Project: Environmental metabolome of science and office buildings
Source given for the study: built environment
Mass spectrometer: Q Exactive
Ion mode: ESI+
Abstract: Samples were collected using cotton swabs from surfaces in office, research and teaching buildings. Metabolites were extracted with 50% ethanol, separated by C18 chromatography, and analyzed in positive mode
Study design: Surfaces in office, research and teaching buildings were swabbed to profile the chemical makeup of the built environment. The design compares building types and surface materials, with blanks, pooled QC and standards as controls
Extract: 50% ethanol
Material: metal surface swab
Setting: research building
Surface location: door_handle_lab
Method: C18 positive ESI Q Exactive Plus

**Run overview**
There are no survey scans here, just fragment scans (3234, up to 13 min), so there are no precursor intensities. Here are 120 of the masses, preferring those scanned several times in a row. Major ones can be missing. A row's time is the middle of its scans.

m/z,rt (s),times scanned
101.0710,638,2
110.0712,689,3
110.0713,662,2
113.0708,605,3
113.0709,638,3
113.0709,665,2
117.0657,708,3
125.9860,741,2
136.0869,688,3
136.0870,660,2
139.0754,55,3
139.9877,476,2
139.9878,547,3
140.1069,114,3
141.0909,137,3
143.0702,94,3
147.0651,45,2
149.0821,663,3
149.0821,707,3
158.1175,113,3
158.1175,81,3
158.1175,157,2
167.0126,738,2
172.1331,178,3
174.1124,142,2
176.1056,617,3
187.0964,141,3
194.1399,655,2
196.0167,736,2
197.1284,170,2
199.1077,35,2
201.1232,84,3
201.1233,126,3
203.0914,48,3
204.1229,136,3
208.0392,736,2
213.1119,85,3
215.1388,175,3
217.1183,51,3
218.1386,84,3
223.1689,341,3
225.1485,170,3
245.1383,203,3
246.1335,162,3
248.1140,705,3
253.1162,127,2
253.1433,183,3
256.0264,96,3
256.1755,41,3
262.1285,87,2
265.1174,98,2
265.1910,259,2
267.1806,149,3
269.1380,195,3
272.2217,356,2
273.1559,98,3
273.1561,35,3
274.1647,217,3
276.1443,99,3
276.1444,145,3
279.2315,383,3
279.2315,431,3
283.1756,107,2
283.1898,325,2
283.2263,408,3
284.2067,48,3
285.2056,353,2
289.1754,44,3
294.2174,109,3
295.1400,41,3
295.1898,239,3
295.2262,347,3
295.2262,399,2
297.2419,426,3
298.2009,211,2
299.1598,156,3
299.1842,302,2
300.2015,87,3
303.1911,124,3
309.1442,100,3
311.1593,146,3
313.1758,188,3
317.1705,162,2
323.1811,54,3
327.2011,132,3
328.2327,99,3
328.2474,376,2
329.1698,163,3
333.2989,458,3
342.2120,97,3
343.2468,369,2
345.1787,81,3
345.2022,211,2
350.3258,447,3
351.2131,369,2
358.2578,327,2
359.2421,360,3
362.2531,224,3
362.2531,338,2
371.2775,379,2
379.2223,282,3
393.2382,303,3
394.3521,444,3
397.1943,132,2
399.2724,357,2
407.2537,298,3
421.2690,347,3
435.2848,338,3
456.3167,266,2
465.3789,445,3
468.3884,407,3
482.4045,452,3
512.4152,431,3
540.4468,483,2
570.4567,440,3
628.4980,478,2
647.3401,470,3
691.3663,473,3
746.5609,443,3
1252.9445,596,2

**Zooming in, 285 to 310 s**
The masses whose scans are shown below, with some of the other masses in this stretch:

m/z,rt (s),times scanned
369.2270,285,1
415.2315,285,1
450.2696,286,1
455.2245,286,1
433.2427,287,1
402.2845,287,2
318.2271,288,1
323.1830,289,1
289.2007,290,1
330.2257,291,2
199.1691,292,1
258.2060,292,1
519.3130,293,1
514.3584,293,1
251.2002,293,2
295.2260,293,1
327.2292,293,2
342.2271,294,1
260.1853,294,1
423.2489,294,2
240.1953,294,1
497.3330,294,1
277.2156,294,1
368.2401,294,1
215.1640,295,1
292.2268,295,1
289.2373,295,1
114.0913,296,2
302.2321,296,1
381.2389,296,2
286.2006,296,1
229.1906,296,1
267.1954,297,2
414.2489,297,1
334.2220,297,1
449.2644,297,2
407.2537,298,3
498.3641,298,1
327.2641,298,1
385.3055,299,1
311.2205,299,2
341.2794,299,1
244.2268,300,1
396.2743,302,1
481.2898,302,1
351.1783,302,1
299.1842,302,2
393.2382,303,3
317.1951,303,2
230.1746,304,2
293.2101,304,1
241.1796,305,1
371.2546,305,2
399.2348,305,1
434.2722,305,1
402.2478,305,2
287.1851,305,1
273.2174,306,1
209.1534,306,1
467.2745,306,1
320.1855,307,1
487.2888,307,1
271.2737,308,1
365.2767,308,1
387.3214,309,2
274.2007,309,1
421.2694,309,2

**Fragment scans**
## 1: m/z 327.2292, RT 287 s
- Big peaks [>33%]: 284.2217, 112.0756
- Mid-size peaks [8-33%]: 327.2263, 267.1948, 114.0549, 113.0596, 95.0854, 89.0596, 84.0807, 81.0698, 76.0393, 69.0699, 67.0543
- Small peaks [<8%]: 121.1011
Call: Fragments with one fitting formula: 121.1011 C9H13+, 114.0549 C5H8NO2+, 113.0596 C6H9O2+, 112.0756 C6H10NO+, 95.0854 C7H11+, 89.0596 C4H9O2+, 84.0807 C5H10N+, 81.0698 C6H9+, 76.0393 C2H6NO2+, 69.0699 C5H9+, 67.0543 C5H7+. No formula scored well. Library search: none.

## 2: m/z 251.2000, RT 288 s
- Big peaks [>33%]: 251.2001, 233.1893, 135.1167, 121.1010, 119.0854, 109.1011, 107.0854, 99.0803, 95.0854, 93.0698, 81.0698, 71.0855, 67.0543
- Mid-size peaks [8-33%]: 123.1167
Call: Ion formula C16H27O2+; adduct and structure open. Estimated probability 1.00. Class: Fatty Acyls.
Fragment ions:
- m/z 67.0543 C5H7+
- m/z 71.0855 C5H11+
- m/z 81.0698 C6H9+
- m/z 93.0698 C7H9+
- m/z 95.0854 C7H11+
- m/z 99.0803 C6H11O+
- m/z 107.0854 C8H11+
- m/z 109.1011 C8H13+
- m/z 119.0854 C9H11+
- m/z 121.1010 C9H13+
- m/z 123.1167 C9H15+
- m/z 135.1167 C10H15+
- m/z 233.1893 C16H25O+ (H2O lost)
- m/z 251.2001 precursor

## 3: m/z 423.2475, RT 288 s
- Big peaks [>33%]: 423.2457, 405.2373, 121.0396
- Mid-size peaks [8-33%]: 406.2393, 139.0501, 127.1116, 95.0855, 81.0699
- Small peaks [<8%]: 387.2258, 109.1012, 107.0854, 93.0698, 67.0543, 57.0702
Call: Neutral losses: H2O to 405.2373. Tentative formulas, best first: C22H35N2O6+, score 0.75. The first would be C22H34N2O6 as [M+H]+. If C22H35N2O6+: assigned ions: 405.2373 C22H33N2O5+, 139.0501 C6H7N2O2+, 127.1116 C8H15O+, 121.0396 C6H5N2O+, 109.1012 C8H13+, 107.0854 C8H11+, 95.0855 C7H11+, 93.0698 C7H9+, 81.0699 C6H9+, 67.0543 C5H7+, 57.0702 C4H9+. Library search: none.

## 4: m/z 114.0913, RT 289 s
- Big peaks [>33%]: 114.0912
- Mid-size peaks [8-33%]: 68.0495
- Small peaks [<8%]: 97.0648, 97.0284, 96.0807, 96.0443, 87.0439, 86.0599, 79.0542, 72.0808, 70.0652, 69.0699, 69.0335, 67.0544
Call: Ion formula C6H12NO+; adduct and structure open. Estimated probability 1.00.
Fragment ions:
- m/z 67.0544 C5H7+ (CH5NO lost)
- m/z 68.0495 C4H6N+ (C2H6O lost)
- m/z 69.0335 C4H5O+ (C2H7N lost)
- m/z 69.0699 C5H9+ (CH3NO lost)
- m/z 70.0652 C4H8N+ (C2H4O lost)
- m/z 72.0808 C4H10N+ (C2H2O lost)
- m/z 79.0542 C6H7+ (H2O + NH3 lost)
- m/z 86.0599 C4H8NO+ (C2H4 lost)
- m/z 96.0807 C6H10N+ (H2O lost)
- m/z 97.0648 C6H9O+ (NH3 lost)
- m/z 114.0912 precursor

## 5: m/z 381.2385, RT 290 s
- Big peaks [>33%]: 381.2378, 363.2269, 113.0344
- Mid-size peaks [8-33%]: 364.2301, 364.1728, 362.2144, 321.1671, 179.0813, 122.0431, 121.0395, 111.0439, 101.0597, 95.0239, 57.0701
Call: Neutral losses: H2O to 363.2269. Tentative formulas, best first: C20H33N2O5+, score 0.83. The first would be C20H32N2O5 as [M+H]+. If C20H33N2O5+: assigned ions: 363.2269 C20H31N2O4+, 179.0813 C9H11N2O2+, 121.0395 C6H5N2O+, 113.0344 C4H5N2O2+, 111.0439 C6H7O2+, 101.0597 C5H9O2+, 95.0239 C4H3N2O+, 57.0701 C4H9+. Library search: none.

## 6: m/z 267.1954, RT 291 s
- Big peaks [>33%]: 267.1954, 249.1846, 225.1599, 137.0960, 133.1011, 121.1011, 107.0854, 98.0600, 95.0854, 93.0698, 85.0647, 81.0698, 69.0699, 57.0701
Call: Ion formula C16H27O3+; adduct and structure open. Estimated probability 1.00.
Fragment ions:
- m/z 57.0701 C4H9+
- m/z 69.0699 C5H9+
- m/z 81.0698 C6H9+
- m/z 85.0647 C5H9O+
- m/z 93.0698 C7H9+
- m/z 95.0854 C7H11+
- m/z 107.0854 C8H11+
- m/z 121.1011 C9H13+
- m/z 133.1011 C10H13+
- m/z 137.0960 C9H13O+
- m/z 249.1846 C16H25O2+ (H2O lost)
- m/z 267.1954 precursor

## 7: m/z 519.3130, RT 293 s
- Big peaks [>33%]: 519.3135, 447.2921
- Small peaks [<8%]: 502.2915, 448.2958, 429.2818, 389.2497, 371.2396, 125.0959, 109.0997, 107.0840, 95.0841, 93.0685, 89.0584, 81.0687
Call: C24H48NaO10+; most likely C24H48O10 as [M+Na]+. No structure assigned. Estimated probability 0.83.
Fragment ions:
- m/z 447.2921 C21H44NaO8+ (C3H4O2 lost)
- m/z 519.3135 precursor
Possible structures for C24H48O10 [M+Na]+ (probability):
- CC(O)COC(C)COC(C)COC(C)COC(C)COC(C)COC(C)COCCC(=O)O: 22%
- CC(O)COC(C)COC(C)COC(C)COC(C)COC(C)COC(C)COC(C)C(=O)O (in silico): 4%
- CCCCCCCOCCOCCOCCOCCOCCOCCOCCOCCC(=O)O: 3%
- CC(CO)OCC(C)OCC(C)OCC(C)OCC(C)OCC(C)OCC(C)OCCC(=O)O (in silico): 3%
- not listed: 68%

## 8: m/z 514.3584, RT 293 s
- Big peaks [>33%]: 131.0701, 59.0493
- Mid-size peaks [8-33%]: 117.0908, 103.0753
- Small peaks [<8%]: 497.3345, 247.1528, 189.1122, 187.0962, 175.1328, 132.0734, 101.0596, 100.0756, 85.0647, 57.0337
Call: Appears at about the same time as scan 7, and together they fit one molecule, C24H48O10, as [M+Na]+ there and [M+NH4]+ here. That would make the ion C24H52NO10+.
Fragment ions:
- m/z 59.0493 C3H7O+
- m/z 103.0753 C5H11O2+
- m/z 117.0908 C6H13O2+
- m/z 131.0701 C6H11O3+
- m/z 175.1328 C9H19O3+
- m/z 189.1122 C9H17O4+
Possible structures for C24H48O10 [M+NH4]+ (probability):
- CC(O)COC(C)COC(C)COC(C)COC(C)COC(C)COC(C)COC(C)C(=O)O (in silico): 16%
- CC(O)COC(C)COC(C)COC(C)C(=O)OC(C)COC(C)COC(C)COC(C)CO: 8%
- CC(O)COC(C)COC(C)COC(C)COC(C)COC(C)COC(C)COCCC(=O)O: 4%
- not listed: 72%

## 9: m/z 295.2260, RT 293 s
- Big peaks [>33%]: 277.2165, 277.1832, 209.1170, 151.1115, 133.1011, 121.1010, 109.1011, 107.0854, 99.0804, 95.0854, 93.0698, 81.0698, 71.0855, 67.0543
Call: C18H30O3, [M+H]+: FA 18:3;O or an isomer (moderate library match). Only the carbons, unsaturation and extra oxygens of the chain are known.
Fragment ions:
- m/z 67.0543 C5H7+
- m/z 71.0855 C5H11+
- m/z 81.0698 C6H9+
- m/z 93.0698 C7H9+
- m/z 95.0854 C7H11+
- m/z 99.0804 C6H11O+
- m/z 107.0854 C8H11+
- m/z 109.1011 C8H13+
- m/z 121.1010 C9H13+
- m/z 133.1011 C10H13+
- m/z 151.1115 C10H15O+
- m/z 277.2165 C18H29O2+ (H2O lost)

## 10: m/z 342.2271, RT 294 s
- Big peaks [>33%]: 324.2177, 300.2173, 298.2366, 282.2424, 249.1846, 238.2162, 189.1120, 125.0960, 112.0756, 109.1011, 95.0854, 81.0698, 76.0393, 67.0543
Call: C18H32NO5+; most likely C18H31NO5 as [M+H]+. No structure assigned. Estimated probability 0.84.
Fragment ions:
- m/z 67.0543 C5H7+
- m/z 76.0393 C2H6NO2+
- m/z 81.0698 C6H9+
- m/z 95.0854 C7H11+
- m/z 109.1011 C8H13+
- m/z 112.0756 C6H10NO+
- m/z 125.0960 C8H13O+
- m/z 189.1120 C9H17O4+
- m/z 238.2162 C15H28NO+
- m/z 249.1846 C16H25O2+ (C2H7NO3 lost)
- m/z 298.2366 C17H32NO3+ (CO2 lost)
- m/z 300.2173 C16H30NO4+ (C2H2O lost)
- m/z 324.2177 C18H30NO4+ (H2O lost)

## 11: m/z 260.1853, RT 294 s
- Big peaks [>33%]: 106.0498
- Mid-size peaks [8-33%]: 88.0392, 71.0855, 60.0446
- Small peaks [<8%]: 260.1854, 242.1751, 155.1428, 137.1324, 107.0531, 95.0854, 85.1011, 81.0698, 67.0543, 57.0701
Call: [M+H]+ of Ser-C10:0 (C13H25NO4); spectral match. CCCCCCCCCC(=O)NC(CO)C(=O)O A positional isomer or stereoisomer could give the same spectrum.
Fragment ions:
- m/z 57.0701 C4H9+ (piece *CCCC)
- m/z 60.0446 C2H6NO+
- m/z 67.0543 C5H7+
- m/z 71.0855 C5H11+ (piece *CCCCC)
- m/z 81.0698 C6H9+
- m/z 85.1011 C6H13+ (piece *CCCCCC)
- m/z 88.0392 C3H6NO2+
- m/z 95.0854 C7H11+
- m/z 106.0498 C3H8NO3+
- m/z 137.1324 C10H17+
- m/z 155.1428 C10H19O+ (piece *C(=O)CCCCCCCCC)
- m/z 242.1751 C13H24NO3+ (H2O lost)
- m/z 260.1854 precursor

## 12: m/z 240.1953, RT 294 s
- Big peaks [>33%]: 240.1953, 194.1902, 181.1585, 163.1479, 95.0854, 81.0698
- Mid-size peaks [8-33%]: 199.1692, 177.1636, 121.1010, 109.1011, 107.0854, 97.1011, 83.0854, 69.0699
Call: Ion formula probably C14H26NO2+. Estimated probability 0.67.
Fragment ions:
- m/z 69.0699 C5H9+
- m/z 81.0698 C6H9+
- m/z 83.0854 C6H11+
- m/z 95.0854 C7H11+
- m/z 97.1011 C7H13+
- m/z 107.0854 C8H11+
- m/z 109.1011 C8H13+
- m/z 121.1010 C9H13+
- m/z 163.1479 C12H19+ (C2H7NO2 lost)
- m/z 177.1636 C13H21+ (CH5NO2 lost)
- m/z 181.1585 C12H21O+ (C2H5NO lost)
- m/z 194.1902 C13H24N+ (CH2O2 lost)
- m/z 199.1692 C12H23O2+ (C2H3N lost)
- m/z 240.1953 precursor

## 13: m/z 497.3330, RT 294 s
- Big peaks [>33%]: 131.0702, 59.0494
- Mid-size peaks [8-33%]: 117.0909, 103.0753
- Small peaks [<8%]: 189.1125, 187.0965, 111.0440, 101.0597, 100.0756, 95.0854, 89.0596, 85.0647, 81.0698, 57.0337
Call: Elutes with scan 7, and the two masses fit one molecule, C24H48O10, as [M+Na]+ there and [M+H]+ here. The ion is then C24H49O10+.
Fragment ions:
- m/z 59.0494 C3H7O+
- m/z 81.0698 C6H9+
- m/z 95.0854 C7H11+
- m/z 101.0597 C5H9O2+
- m/z 103.0753 C5H11O2+
- m/z 117.0909 C6H13O2+
- m/z 131.0702 C6H11O3+
- m/z 187.0965 C9H15O4+
Possible structures for C24H48O10 [M+H]+ (probability):
- CC(O)COC(C)COC(C)COC(C)COC(C)COC(C)COC(C)COC(C)C(=O)O (in silico): 13%
- CC(O)COC(C)COC(C)COC(C)C(=O)OC(C)COC(C)COC(C)COC(C)CO: 4%
- CC(O)COC(C)COC(C)COC(C)COC(C)COC(C)COC(C)COCCC(=O)O: 3%
- not listed: 80%

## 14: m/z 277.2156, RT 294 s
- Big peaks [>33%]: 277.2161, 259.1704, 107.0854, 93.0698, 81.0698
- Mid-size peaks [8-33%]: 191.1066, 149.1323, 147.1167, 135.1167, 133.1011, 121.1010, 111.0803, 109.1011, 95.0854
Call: Comes out with scan 9, and the two masses fit one molecule, C18H30O3, as [M+H]+ there and [M+H-H2O]+ here. So this ion is probably C18H29O2+.
Fragment ions:
- m/z 81.0698 C6H9+
- m/z 93.0698 C7H9+
- m/z 95.0854 C7H11+
- m/z 107.0854 C8H11+
- m/z 109.1011 C8H13+
- m/z 111.0803 C7H11O+
- m/z 121.1010 C9H13+
- m/z 133.1011 C10H13+
- m/z 135.1167 C10H15+
- m/z 147.1167 C11H15+
- m/z 149.1323 C11H17+
- m/z 191.1066 C12H15O2+ (C6H14 lost)
- m/z 277.2161 precursor

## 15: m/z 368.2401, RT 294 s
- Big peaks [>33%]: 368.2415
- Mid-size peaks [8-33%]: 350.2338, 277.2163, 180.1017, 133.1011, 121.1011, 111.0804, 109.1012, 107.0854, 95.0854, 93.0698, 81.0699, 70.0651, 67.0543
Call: Ion formula probably C18H35NNaO5+. Another ion of the same compound would help confirm this. Estimated probability 0.86.
Fragment ions:
- m/z 67.0543 C5H7+
- m/z 70.0651 C4H8N+
- m/z 81.0699 C6H9+
- m/z 93.0698 C7H9+
- m/z 95.0854 C7H11+
- m/z 107.0854 C8H11+
- m/z 109.1012 C8H13+
- m/z 111.0804 C7H11O+
- m/z 121.1011 C9H13+
- m/z 133.1011 C10H13+
- m/z 180.1017 C10H14NO2+
- m/z 277.2163 C18H29O2+
- m/z 368.2415 precursor

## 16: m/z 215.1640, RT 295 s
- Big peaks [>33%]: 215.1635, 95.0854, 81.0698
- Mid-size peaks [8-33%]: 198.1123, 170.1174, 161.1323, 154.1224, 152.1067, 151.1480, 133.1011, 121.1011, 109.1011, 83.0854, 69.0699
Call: C12H23O3+; most likely C12H22O3 as [M+H]+. No structure assigned. Estimated probability 0.85.
Fragment ions:
- m/z 69.0699 C5H9+
- m/z 81.0698 C6H9+
- m/z 83.0854 C6H11+
- m/z 95.0854 C7H11+
- m/z 109.1011 C8H13+
- m/z 121.1011 C9H13+
- m/z 133.1011 C10H13+
- m/z 151.1480 C11H19+ (CH2O2 + H2O lost)
- m/z 161.1323 C12H17+ (3 H2O lost)
- m/z 215.1635 precursor

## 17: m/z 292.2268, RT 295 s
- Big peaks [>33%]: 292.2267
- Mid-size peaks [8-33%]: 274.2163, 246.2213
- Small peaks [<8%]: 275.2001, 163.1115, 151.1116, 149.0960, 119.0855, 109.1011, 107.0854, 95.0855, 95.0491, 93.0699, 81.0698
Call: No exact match. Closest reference: FA 18:2;O3 ([M+H-2H2O]+ 293.2111), shifted by -0.9840 (+HN -O). 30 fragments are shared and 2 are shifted. Ion formula C18H30NO2+. The formula is firmer than the structure.
Fragment ions:
- m/z 81.0698 C6H9+
- m/z 93.0699 C7H9+
- m/z 95.0491 C6H7O+
- m/z 95.0855 C7H11+
- m/z 107.0854 C8H11+
- m/z 109.1011 C8H13+
- m/z 119.0855 C9H11+
- m/z 149.0960 C10H13O+
- m/z 151.1116 C10H15O+
- m/z 163.1115 C11H15O+
- m/z 246.2213 C17H28N+ (CH2O2 lost)
- m/z 274.2163 C18H28NO+ (H2O lost)
- m/z 275.2001 C18H27O2+ (NH3 lost)
- m/z 292.2267 precursor

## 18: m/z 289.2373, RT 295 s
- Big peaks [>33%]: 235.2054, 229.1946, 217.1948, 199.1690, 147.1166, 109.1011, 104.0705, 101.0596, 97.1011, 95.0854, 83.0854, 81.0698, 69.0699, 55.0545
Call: C16H33O4+; most likely C16H32O4 as [M+H]+. No structure assigned. Estimated probability 0.99.
Fragment ions:
- m/z 55.0545 C4H7+
- m/z 69.0699 C5H9+
- m/z 81.0698 C6H9+
- m/z 83.0854 C6H11+
- m/z 95.0854 C7H11+
- m/z 97.1011 C7H13+
- m/z 101.0596 C5H9O2+
- m/z 109.1011 C8H13+
- m/z 147.1166 C11H15+
- m/z 199.1690 C12H23O2+ (C4H10O2 lost)
- m/z 217.1948 C16H25+
- m/z 235.2054 C16H27O+ (3 H2O lost)

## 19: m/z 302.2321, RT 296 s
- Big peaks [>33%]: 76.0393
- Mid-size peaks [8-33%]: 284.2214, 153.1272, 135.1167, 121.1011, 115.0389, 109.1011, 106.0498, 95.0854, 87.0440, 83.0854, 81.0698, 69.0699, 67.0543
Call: Tentatively the lipid FA 14:0;O amide of glycine (C16H31NO4, [M+H]+). Estimated probability 0.81.
Fragment ions:
- m/z 67.0543 C5H7+
- m/z 69.0699 C5H9+
- m/z 76.0393 C2H6NO2+
- m/z 81.0698 C6H9+
- m/z 83.0854 C6H11+
- m/z 87.0440 C4H7O2+
- m/z 95.0854 C7H11+
- m/z 106.0498 C3H8NO3+
- m/z 109.1011 C8H13+
- m/z 115.0389 C5H7O3+
- m/z 121.1011 C9H13+
- m/z 135.1167 C10H15+
- m/z 153.1272 C10H17O+
- m/z 284.2214 C16H30NO3+ (H2O lost)

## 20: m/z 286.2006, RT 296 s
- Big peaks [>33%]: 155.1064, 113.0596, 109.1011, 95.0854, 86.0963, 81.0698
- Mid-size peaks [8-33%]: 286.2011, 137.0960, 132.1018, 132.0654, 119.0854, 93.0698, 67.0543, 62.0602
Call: Ion formula C15H28NO4+; adduct and structure open. Estimated probability 1.00.
Fragment ions:
- m/z 62.0602 C2H8NO+
- m/z 67.0543 C5H7+
- m/z 81.0698 C6H9+
- m/z 86.0963 C5H12N+
- m/z 93.0698 C7H9+
- m/z 95.0854 C7H11+
- m/z 109.1011 C8H13+
- m/z 113.0596 C6H9O2+
- m/z 119.0854 C9H11+
- m/z 132.0654 C5H10NO3+
- m/z 132.1018 C6H14NO2+
- m/z 137.0960 C9H13O+
- m/z 155.1064 C9H15O2+
- m/z 286.2011 precursor

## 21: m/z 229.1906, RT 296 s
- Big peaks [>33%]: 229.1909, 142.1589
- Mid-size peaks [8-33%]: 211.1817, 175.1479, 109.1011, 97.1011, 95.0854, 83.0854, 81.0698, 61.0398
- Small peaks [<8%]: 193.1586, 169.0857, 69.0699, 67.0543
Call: Ion formula probably C12H25N2O2+. Estimated probability 0.76.
Fragment ions:
- m/z 67.0543 C5H7+
- m/z 69.0699 C5H9+
- m/z 81.0698 C6H9+
- m/z 83.0854 C6H11+
- m/z 95.0854 C7H11+
- m/z 97.1011 C7H13+
- m/z 109.1011 C8H13+
- m/z 142.1589 C9H20N+ (C3H5NO2 lost)
- m/z 229.1909 precursor

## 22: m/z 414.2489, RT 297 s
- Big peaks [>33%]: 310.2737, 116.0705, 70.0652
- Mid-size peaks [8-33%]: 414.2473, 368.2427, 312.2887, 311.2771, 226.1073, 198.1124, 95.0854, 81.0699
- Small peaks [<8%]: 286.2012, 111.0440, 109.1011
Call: Ion formula probably C21H36NO7+. Estimated probability 0.57.
Fragment ions:
- m/z 70.0652 C4H8N+
- m/z 81.0699 C6H9+
- m/z 95.0854 C7H11+
- m/z 109.1011 C8H13+
- m/z 111.0440 C6H7O2+
- m/z 116.0705 C5H10NO2+
- m/z 198.1124 C10H16NO3+
- m/z 226.1073 C11H16NO4+
- m/z 286.2012 C15H28NO4+
- m/z 368.2427 C20H34NO5+ (CH2O2 lost)
- m/z 414.2473 precursor

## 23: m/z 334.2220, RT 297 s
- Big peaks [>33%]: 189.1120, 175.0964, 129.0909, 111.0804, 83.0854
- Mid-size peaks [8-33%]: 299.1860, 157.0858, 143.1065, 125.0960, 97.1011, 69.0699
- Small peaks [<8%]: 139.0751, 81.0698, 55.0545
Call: C16H32NO6+; most likely C16H28O6 as [M+NH4]+. No structure assigned. Estimated probability 0.98.
Fragment ions:
- m/z 55.0545 C4H7+
- m/z 69.0699 C5H9+
- m/z 81.0698 C6H9+
- m/z 83.0854 C6H11+
- m/z 97.1011 C7H13+
- m/z 111.0804 C7H11O+
- m/z 125.0960 C8H13O+
- m/z 129.0909 C7H13O2+
- m/z 139.0751 C8H11O2+
- m/z 143.1065 C8H15O2+
- m/z 157.0858 C8H13O3+
- m/z 175.0964 C8H15O4+
- m/z 189.1120 C9H17O4+
- m/z 299.1860 C16H27O5+ (H2O + NH3 lost)

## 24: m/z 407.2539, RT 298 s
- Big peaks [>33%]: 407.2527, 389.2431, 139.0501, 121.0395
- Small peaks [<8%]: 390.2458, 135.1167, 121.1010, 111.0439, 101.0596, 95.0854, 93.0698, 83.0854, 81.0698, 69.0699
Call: C22H35N2O5+; most likely C22H34N2O5 as [M+H]+. No structure assigned. Estimated probability 0.82.
Fragment ions:
- m/z 69.0699 C5H9+
- m/z 81.0698 C6H9+
- m/z 83.0854 C6H11+
- m/z 93.0698 C7H9+
- m/z 95.0854 C7H11+
- m/z 101.0596 C5H9O2+
- m/z 111.0439 C6H7O2+
- m/z 121.0395 C6H5N2O+
- m/z 121.1010 C9H13+
- m/z 135.1167 C10H15+
- m/z 139.0501 C6H7N2O2+
- m/z 389.2431 C22H33N2O4+ (H2O lost)
- m/z 407.2527 precursor
Possible structures for C22H34N2O5 [M+H]+ (probability):
- O=C(O)CCCCCCCCCCCCCCC(=O)Nc1ncccc1C(=O)O (in silico): 18%
- not listed: 82%

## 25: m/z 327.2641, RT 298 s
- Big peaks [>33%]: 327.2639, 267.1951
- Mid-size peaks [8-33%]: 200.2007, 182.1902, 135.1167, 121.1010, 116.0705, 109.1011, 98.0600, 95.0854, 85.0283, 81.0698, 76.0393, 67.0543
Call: Ion formula probably C18H35N2O3+. Estimated probability 0.83.
Fragment ions:
- m/z 67.0543 C5H7+
- m/z 76.0393 C2H6NO2+
- m/z 81.0698 C6H9+
- m/z 85.0283 C4H5O2+
- m/z 95.0854 C7H11+
- m/z 98.0600 C5H8NO+
- m/z 109.1011 C8H13+
- m/z 116.0705 C5H10NO2+
- m/z 121.1010 C9H13+
- m/z 135.1167 C10H15+
- m/z 182.1902 C12H24N+
- m/z 200.2007 C12H26NO+
- m/z 267.1951 C16H27O3+ (C2H8N2 lost)
- m/z 327.2639 precursor

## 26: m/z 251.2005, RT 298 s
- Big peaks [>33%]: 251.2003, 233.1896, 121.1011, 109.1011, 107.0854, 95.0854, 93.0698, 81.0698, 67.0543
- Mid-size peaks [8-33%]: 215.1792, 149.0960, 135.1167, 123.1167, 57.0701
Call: Tentative: Sclareolide (C16H26O2, [M+H]+), CC1(C)CCCC2(C)C1CCC1(C)OC(=O)CC12, or a close isomer.
Fragment ions:
- m/z 57.0701 C4H9+
- m/z 67.0543 C5H7+
- m/z 81.0698 C6H9+
- m/z 93.0698 C7H9+
- m/z 95.0854 C7H11+
- m/z 107.0854 C8H11+
- m/z 109.1011 C8H13+
- m/z 121.1011 C9H13+
- m/z 123.1167 C9H15+
- m/z 135.1167 C10H15+
- m/z 149.0960 C10H13O+
- m/z 215.1792 C16H23+ (2 H2O lost)
- m/z 233.1896 C16H25O+ (H2O lost)
- m/z 251.2003 precursor

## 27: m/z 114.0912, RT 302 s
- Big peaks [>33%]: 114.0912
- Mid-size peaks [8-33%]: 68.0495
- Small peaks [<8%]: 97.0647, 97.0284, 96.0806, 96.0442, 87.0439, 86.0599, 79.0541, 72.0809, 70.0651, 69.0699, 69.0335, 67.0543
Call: Ion formula C6H12NO+; adduct and structure open. Estimated probability 1.00.
Fragment ions:
- m/z 67.0543 C5H7+ (CH5NO lost)
- m/z 68.0495 C4H6N+ (C2H6O lost)
- m/z 69.0335 C4H5O+ (C2H7N lost)
- m/z 69.0699 C5H9+ (CH3NO lost)
- m/z 70.0651 C4H8N+ (C2H4O lost)
- m/z 72.0809 C4H10N+ (C2H2O lost)
- m/z 79.0541 C6H7+ (H2O + NH3 lost)
- m/z 86.0599 C4H8NO+ (C2H4 lost)
- m/z 96.0806 C6H10N+ (H2O lost)
- m/z 97.0647 C6H9O+ (NH3 lost)
- m/z 114.0912 precursor

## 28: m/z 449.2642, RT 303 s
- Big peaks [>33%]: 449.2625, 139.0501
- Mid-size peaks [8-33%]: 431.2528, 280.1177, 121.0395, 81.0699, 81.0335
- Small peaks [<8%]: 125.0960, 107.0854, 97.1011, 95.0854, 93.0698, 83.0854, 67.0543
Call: Ion formula probably C24H37N2O6+. Estimated probability 0.70.
Fragment ions:
- m/z 67.0543 C5H7+
- m/z 81.0335 C5H5O+
- m/z 81.0699 C6H9+
- m/z 83.0854 C6H11+
- m/z 93.0698 C7H9+
- m/z 95.0854 C7H11+
- m/z 97.1011 C7H13+
- m/z 107.0854 C8H11+
- m/z 121.0395 C6H5N2O+
- m/z 125.0960 C8H13O+
- m/z 139.0501 C6H7N2O2+
- m/z 280.1177 C14H18NO5+
- m/z 431.2528 C24H35N2O5+ (H2O lost)
- m/z 449.2625 precursor

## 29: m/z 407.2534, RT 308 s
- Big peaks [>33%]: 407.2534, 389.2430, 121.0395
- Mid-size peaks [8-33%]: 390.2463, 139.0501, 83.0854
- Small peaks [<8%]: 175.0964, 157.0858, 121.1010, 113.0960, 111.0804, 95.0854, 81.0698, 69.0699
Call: C22H35N2O5+; most likely C22H34N2O5 as [M+H]+. No structure assigned. Estimated probability 0.81.
Fragment ions:
- m/z 69.0699 C5H9+
- m/z 81.0698 C6H9+
- m/z 83.0854 C6H11+
- m/z 95.0854 C7H11+
- m/z 111.0804 C7H11O+
- m/z 113.0960 C7H13O+
- m/z 121.0395 C6H5N2O+
- m/z 121.1010 C9H13+
- m/z 139.0501 C6H7N2O2+
- m/z 157.0858 C8H13O3+
- m/z 175.0964 C8H15O4+
- m/z 389.2430 C22H33N2O4+ (H2O lost)
- m/z 407.2534 precursor
Possible structures for C22H34N2O5 [M+H]+ (probability):
- O=C(O)CCCCCCCCCCCCCCC(=O)Nc1ncccc1C(=O)O (in silico): 18%
- not listed: 82%

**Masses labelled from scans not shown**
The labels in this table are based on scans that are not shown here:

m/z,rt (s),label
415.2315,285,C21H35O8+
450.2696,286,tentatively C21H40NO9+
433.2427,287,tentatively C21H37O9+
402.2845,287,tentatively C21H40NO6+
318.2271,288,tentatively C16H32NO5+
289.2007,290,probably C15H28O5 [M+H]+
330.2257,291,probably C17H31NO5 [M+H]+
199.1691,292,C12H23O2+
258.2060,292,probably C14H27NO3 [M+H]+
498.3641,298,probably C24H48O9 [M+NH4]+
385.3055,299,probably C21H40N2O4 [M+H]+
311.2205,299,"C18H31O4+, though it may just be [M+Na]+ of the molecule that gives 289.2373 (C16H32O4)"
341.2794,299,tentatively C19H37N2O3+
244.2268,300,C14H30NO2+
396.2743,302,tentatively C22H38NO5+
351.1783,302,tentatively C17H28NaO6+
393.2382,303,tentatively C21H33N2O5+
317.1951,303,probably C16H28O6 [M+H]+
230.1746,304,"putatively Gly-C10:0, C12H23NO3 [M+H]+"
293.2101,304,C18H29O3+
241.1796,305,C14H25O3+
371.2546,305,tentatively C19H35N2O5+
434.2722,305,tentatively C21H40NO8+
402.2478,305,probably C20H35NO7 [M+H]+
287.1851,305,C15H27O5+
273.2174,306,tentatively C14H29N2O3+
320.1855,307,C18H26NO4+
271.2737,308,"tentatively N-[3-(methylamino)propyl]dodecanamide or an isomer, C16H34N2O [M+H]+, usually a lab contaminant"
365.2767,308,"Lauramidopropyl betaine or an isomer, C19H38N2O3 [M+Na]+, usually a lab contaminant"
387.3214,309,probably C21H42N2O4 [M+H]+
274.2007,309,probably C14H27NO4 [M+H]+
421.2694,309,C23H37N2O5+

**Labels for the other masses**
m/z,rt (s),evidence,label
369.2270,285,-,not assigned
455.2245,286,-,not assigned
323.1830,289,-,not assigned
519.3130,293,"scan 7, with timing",probably [M+Na]+ of the molecule that gives 514.3584 (C24H48O10)
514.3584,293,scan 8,probably C24H48O10 [M+NH4]+
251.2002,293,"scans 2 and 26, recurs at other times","tentatively Sclareolide or an isomer, C16H26O2 [M+H]+ (perhaps background, or a peak's tail)"
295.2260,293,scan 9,"tentatively FA 18:3;O or an isomer, C18H30O3 [M+H]+"
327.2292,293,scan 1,not assigned
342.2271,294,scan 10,probably C18H31NO5 [M+H]+
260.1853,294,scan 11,"putatively Ser-C10:0, C13H25NO4 [M+H]+"
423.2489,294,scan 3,not assigned
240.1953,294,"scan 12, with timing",probably [M+H-H2O]+ of the molecule that gives 258.2060 (C14H27NO3)
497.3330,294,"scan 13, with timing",probably [M+H]+ of the molecule that gives 514.3584 (C24H48O10)
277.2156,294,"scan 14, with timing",probably [M+H-H2O]+ of the molecule that gives 295.2260 (tentatively FA 18:3;O or an isomer)
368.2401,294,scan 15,tentatively C18H35NNaO5+
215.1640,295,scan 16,probably C12H22O3 [M+H]+
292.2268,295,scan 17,C18H30NO2+
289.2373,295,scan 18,probably C16H32O4 [M+H]+
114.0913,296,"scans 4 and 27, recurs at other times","C6H12NO+ (perhaps background, or a peak's tail)"
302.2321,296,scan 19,"tentatively FA 14:0;O amide of glycine, C16H31NO4 [M+H]+"
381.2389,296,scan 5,not assigned
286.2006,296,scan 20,C15H28NO4+
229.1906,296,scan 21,tentatively C12H25N2O2+
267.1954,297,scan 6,"C16H27O3+, in a PEG-type series, so probably a contaminant"
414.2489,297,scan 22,tentatively C21H36NO7+
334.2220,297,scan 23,probably C16H28O6 [M+NH4]+
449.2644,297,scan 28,tentatively C24H37N2O6+
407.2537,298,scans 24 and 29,probably C22H34N2O5 [M+H]+
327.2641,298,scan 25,tentatively C18H35N2O3+
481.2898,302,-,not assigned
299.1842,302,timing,probably [M+H-H2O]+ of the molecule that gives 334.2220 (C16H28O6)
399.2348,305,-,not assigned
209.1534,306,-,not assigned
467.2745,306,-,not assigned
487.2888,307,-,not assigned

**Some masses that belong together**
- At 292 s, 2 masses probably come from one molecule, C14H27NO3: 258.2060 [M+H]+ and 240.1953 [M+H-H2O]+.
- At 293 s, 3 masses probably come from one molecule, C24H48O10: 514.3584 [M+NH4]+, 497.3330 [M+H]+ and 519.3130 [M+Na]+.
- At 293 s, 2 masses probably come from one molecule, tentatively FA 18:3;O or an isomer (C18H30O3): 295.2260 [M+H]+ and 277.2156 [M+H-H2O]+.
- At 297 s, 2 masses probably come from one molecule, C16H28O6: 334.2220 [M+NH4]+ and 299.1842 [M+H-H2O]+.